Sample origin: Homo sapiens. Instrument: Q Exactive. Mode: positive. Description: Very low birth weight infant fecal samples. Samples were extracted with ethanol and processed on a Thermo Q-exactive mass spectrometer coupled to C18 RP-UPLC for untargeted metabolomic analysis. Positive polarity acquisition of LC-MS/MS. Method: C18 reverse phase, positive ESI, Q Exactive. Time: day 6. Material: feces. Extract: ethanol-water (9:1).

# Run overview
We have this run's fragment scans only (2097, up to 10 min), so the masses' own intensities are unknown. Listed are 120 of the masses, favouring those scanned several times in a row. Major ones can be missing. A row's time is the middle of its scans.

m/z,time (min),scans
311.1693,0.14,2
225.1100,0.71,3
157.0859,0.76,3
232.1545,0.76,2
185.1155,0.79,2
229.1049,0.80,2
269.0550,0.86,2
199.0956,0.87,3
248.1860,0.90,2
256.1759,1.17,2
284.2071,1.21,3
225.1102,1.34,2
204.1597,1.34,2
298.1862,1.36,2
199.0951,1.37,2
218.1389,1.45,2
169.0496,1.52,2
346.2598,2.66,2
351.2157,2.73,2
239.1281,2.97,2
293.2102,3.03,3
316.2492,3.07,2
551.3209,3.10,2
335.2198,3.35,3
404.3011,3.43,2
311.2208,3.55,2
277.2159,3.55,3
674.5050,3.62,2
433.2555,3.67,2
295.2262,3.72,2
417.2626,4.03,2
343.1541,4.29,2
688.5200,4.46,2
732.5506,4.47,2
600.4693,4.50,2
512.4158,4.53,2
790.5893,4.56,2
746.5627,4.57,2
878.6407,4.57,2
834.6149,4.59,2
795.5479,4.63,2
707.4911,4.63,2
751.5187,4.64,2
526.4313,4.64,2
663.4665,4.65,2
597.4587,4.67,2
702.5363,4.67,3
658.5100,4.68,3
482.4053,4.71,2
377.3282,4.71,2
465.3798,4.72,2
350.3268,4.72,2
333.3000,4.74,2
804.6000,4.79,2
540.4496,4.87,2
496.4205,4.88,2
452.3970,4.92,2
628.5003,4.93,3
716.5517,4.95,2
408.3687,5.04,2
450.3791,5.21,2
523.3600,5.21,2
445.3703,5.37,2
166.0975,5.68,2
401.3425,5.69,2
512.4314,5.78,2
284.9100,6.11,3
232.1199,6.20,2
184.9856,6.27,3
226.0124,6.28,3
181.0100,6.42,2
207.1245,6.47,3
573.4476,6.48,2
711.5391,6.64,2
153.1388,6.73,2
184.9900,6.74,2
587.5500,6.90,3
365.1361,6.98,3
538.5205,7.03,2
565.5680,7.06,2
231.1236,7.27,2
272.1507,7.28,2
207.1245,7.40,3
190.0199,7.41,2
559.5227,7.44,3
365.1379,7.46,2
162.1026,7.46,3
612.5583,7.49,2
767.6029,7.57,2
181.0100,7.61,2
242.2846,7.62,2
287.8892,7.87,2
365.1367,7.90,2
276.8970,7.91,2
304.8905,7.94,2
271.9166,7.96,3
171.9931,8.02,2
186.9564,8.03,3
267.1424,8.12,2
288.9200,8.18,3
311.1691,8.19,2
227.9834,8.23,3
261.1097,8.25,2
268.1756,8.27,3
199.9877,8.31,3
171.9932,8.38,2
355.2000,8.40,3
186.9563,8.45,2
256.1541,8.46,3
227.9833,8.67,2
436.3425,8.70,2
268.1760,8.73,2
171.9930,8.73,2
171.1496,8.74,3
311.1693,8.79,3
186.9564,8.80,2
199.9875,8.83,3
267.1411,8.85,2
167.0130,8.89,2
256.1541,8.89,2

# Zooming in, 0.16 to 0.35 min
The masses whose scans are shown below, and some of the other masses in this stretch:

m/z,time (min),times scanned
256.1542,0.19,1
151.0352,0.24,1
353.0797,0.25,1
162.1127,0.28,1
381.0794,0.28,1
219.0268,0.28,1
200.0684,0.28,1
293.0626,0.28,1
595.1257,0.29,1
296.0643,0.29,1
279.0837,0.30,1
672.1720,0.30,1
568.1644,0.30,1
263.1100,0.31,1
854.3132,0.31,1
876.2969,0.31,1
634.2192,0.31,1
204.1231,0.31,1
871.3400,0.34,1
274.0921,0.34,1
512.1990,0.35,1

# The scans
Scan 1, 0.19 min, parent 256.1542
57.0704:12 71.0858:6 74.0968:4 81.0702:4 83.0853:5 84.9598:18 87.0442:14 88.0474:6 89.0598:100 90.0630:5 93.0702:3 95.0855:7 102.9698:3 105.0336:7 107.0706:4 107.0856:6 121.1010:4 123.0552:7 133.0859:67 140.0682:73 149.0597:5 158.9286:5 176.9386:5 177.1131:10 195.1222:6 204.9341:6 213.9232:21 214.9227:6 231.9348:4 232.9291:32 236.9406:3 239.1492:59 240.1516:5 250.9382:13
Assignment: Ion formula probably C13H22NO4+. This ion alone may not settle the call.

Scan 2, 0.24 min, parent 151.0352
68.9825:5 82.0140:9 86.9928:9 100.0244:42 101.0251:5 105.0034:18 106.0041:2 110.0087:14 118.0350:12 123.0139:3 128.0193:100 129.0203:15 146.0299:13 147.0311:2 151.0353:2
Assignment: Probably not a sample metabolite as such: magnesium adduct ion, MgC5H7N2O2+. Confidence 0.79.

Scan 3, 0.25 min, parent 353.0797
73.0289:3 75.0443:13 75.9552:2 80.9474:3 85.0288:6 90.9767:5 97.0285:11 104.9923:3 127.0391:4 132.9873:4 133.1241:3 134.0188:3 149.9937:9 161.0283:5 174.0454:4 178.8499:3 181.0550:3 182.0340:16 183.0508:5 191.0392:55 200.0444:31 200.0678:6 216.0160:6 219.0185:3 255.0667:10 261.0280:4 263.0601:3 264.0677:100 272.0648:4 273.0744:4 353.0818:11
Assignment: Low-mass fragments fit 85.0288 C4H5O2+, 75.0443 C3H7O2+.

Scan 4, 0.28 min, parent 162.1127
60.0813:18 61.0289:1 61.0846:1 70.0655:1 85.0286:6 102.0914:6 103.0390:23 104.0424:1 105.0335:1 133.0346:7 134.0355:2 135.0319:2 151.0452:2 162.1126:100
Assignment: The ion is C7H16NO3+. Confidence 1.00.
Peak assignments:
- 60.0813: C3H10N+ loss of C4H6O3
- 85.0286: C4H5O2+
- 102.0914: C5H12NO+ loss of C2H4O2
- 103.0390: C4H7O3+ loss of C3H9N
- 162.1126: C7H16NO3+ precursor

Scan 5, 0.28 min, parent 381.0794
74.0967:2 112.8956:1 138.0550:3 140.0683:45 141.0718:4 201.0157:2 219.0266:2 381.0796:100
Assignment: Ion formula probably C12H22KO11+. This scan alone may not settle the call.

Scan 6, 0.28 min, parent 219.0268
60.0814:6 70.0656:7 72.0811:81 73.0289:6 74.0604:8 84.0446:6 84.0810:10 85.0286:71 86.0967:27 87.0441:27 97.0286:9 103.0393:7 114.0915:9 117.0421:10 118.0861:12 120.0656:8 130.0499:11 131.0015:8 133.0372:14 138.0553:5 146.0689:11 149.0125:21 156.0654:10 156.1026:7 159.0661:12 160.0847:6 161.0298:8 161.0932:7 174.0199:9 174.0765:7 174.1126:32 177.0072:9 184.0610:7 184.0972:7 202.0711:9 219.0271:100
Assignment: Low-mass fragments fit 130.0499 C5H8NO3+, 85.0286 C4H5O2+, 84.0446 C4H6NO+, 74.0604 C3H8NO+, 73.0289 C3H5O2+, 70.0656 C4H8N+.

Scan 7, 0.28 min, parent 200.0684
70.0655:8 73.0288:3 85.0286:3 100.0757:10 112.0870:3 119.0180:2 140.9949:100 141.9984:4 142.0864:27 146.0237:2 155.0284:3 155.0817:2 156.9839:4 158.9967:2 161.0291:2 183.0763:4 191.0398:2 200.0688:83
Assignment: Ion C7H15KNO3+, likely [M+K]+ of C7H15NO3; structure open. Confidence 0.79. Class: Organonitrogen compounds. This ion alone may not settle the call.
Peak assignments:
- 70.0655: C4H8N+ loss of C3H7KO3
- 100.0757: C5H10NO+ loss of C2H5KO2
- 140.9949: C4H6KO3+ loss of C3H9N
- 142.0864: C7H12NO2+
- 200.0688: C7H15KNO3+ precursor

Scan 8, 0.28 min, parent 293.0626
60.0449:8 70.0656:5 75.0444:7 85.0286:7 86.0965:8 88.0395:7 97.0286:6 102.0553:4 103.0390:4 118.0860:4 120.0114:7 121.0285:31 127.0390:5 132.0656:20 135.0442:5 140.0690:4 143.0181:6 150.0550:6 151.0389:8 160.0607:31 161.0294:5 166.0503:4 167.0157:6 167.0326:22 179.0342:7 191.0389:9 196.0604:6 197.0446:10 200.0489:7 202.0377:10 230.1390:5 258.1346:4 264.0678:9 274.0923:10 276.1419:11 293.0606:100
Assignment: Low-mass fragments fit 132.0656 C5H10NO3+, 118.0860 C5H12NO2+, 103.0390 C4H7O3+, 102.0553 C4H8NO2+, 88.0395 C3H6NO2+, 86.0965 C5H12N+, 85.0286 C4H5O2+, 75.0444 C3H7O2+, 70.0656 C4H8N+, 60.0449 C2H6NO+.

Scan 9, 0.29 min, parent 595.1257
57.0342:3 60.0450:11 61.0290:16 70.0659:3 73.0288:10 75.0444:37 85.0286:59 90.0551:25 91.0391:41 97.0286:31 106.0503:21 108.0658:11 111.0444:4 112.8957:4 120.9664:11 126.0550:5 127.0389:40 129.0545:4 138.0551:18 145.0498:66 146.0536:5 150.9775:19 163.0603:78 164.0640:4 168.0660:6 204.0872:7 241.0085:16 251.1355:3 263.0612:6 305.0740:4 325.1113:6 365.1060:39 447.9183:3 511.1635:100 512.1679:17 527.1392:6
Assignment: Low-mass fragments fit 168.0660 C8H10NO3+, 108.0658 C3H10NO3+, 106.0503 C3H8NO3+, 91.0391 C3H7O3+, 90.0551 C3H8NO2+, 85.0286 C4H5O2+, 75.0444 C3H7O2+, 73.0288 C3H5O2+, 61.0290 C2H5O2+, 60.0450 C2H6NO+.

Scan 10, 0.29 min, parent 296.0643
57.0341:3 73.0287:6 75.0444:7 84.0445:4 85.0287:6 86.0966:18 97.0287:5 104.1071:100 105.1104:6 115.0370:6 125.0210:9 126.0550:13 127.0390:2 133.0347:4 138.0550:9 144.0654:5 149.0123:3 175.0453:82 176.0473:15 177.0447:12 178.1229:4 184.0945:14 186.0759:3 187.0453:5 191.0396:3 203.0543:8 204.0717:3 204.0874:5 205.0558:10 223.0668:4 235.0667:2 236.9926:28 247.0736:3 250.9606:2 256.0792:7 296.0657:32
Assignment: Low-mass fragments fit 104.1071 C5H14NO+, 86.0966 C5H12N+, 85.0287 C4H5O2+, 75.0444 C3H7O2+, 73.0287 C3H5O2+. Ranked ion formulas (unconfirmed): C11H16NNaO5P+ 0.12.

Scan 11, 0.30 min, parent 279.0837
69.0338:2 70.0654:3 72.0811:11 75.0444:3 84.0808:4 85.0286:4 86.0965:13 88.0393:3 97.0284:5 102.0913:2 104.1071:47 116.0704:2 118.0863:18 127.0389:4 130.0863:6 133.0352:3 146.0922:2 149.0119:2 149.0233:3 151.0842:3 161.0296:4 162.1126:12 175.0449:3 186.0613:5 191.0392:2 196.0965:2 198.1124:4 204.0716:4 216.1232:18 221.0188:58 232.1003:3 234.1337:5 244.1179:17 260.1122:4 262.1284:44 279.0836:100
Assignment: Low-mass fragments fit 118.0863 C5H12NO2+, 104.1071 C5H14NO+, 88.0393 C3H6NO2+, 86.0965 C5H12N+, 85.0286 C4H5O2+, 84.0808 C5H10N+, 75.0444 C3H7O2+, 72.0811 C4H10N+.

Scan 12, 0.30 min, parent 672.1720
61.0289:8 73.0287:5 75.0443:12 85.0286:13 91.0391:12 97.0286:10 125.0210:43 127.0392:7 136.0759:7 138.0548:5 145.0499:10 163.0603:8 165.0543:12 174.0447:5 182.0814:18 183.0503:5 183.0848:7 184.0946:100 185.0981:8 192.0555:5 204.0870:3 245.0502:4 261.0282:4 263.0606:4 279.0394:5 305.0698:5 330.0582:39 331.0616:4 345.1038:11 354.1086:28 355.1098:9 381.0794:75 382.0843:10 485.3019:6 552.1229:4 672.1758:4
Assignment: Low-mass fragments fit 91.0391 C3H7O3+, 85.0286 C4H5O2+, 75.0443 C3H7O2+, 73.0287 C3H5O2+, 61.0289 C2H5O2+.

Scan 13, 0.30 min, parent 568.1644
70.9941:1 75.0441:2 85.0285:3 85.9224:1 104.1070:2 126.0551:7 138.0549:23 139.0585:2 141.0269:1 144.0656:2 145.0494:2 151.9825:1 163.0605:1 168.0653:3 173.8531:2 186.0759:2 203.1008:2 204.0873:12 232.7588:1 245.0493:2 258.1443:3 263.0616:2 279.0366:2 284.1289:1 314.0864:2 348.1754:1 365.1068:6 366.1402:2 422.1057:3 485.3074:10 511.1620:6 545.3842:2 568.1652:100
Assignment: Losses from the precursor: C6H10O4 to 422.1057. Low-mass fragments fit 144.0656 C6H10NO3+, 104.1070 C5H14NO+, 85.0285 C4H5O2+, 75.0441 C3H7O2+.

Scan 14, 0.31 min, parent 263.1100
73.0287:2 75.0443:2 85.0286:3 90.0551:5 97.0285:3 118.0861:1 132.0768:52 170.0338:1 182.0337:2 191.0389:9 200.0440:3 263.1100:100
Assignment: Low-mass fragments fit 90.0551 C3H8NO2+, 85.0286 C4H5O2+.

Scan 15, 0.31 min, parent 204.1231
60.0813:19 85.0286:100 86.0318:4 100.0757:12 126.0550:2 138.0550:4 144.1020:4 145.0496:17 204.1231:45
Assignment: Putatively Acetylcarnitine (C9H18NO4, [M]+): CC(=O)OC(CC(=O)O)C[N+](C)(C)C.
Peak assignments:
- 60.0813: C3H10N+ protonated trimethylamine
- 85.0286: C4H5O2+ acylcarnitine marker
- 144.1020: C7H14NO2+ loss of C2H4O2
- 145.0496: C6H9O4+ (piece *CC(CC(=O)O)OC(C)=O)
- 204.1231: C9H18NO4+ precursor

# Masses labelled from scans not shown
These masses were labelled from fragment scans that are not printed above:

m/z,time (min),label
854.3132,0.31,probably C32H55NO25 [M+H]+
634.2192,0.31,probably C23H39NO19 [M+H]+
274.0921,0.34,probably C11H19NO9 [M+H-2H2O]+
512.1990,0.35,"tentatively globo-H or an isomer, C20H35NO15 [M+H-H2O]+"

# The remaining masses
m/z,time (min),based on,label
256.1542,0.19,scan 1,tentatively C13H22NO4+
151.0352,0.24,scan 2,probably a magnesium adduct ion
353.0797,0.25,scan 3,unassigned
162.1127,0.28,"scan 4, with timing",probably [M+H]+ of the molecule that gives 200.0684 (C7H15NO3)
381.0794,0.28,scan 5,tentatively C12H22KO11+
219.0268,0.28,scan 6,unassigned
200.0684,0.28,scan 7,probably C7H15NO3 [M+K]+
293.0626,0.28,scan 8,unassigned
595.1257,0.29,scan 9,unassigned
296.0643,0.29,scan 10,unassigned
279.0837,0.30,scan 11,unassigned
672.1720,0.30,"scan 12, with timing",probably [M+K]+ of the molecule that gives 634.2192 (C23H39NO19)
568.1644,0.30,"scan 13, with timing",probably [M+K]+ of the molecule that gives 512.1990 (tentatively globo-H or an isomer)
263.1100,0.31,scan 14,unassigned
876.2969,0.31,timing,probably [M+Na]+ of the molecule that gives 854.3132 (C32H55NO25)
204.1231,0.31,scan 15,"putatively Acetylcarnitine, C9H18NO4 [M]+"
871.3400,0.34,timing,probably [M+NH4]+ of the molecule that gives 854.3132 (C32H55NO25)

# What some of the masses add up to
- At 0.28 min, 2 masses probably come from one molecule, C7H15NO3: 200.0684 [M+K]+ and 162.1127 [M+H]+.
- At 0.31 min, 3 masses probably come from one molecule, C32H55NO25: 854.3132 [M+H]+, 876.2969 [M+Na]+ and 871.3400 [M+NH4]+.
- At 0.31 min, 2 masses probably come from one molecule, C23H39NO19: 634.2192 [M+H]+ and 672.1720 [M+K]+.
- At 0.35 min, 2 masses probably come from one molecule, tentatively globo-H or an isomer (C20H35NO15): 512.1990 [M+H-H2O]+ and 568.1644 [M+K]+.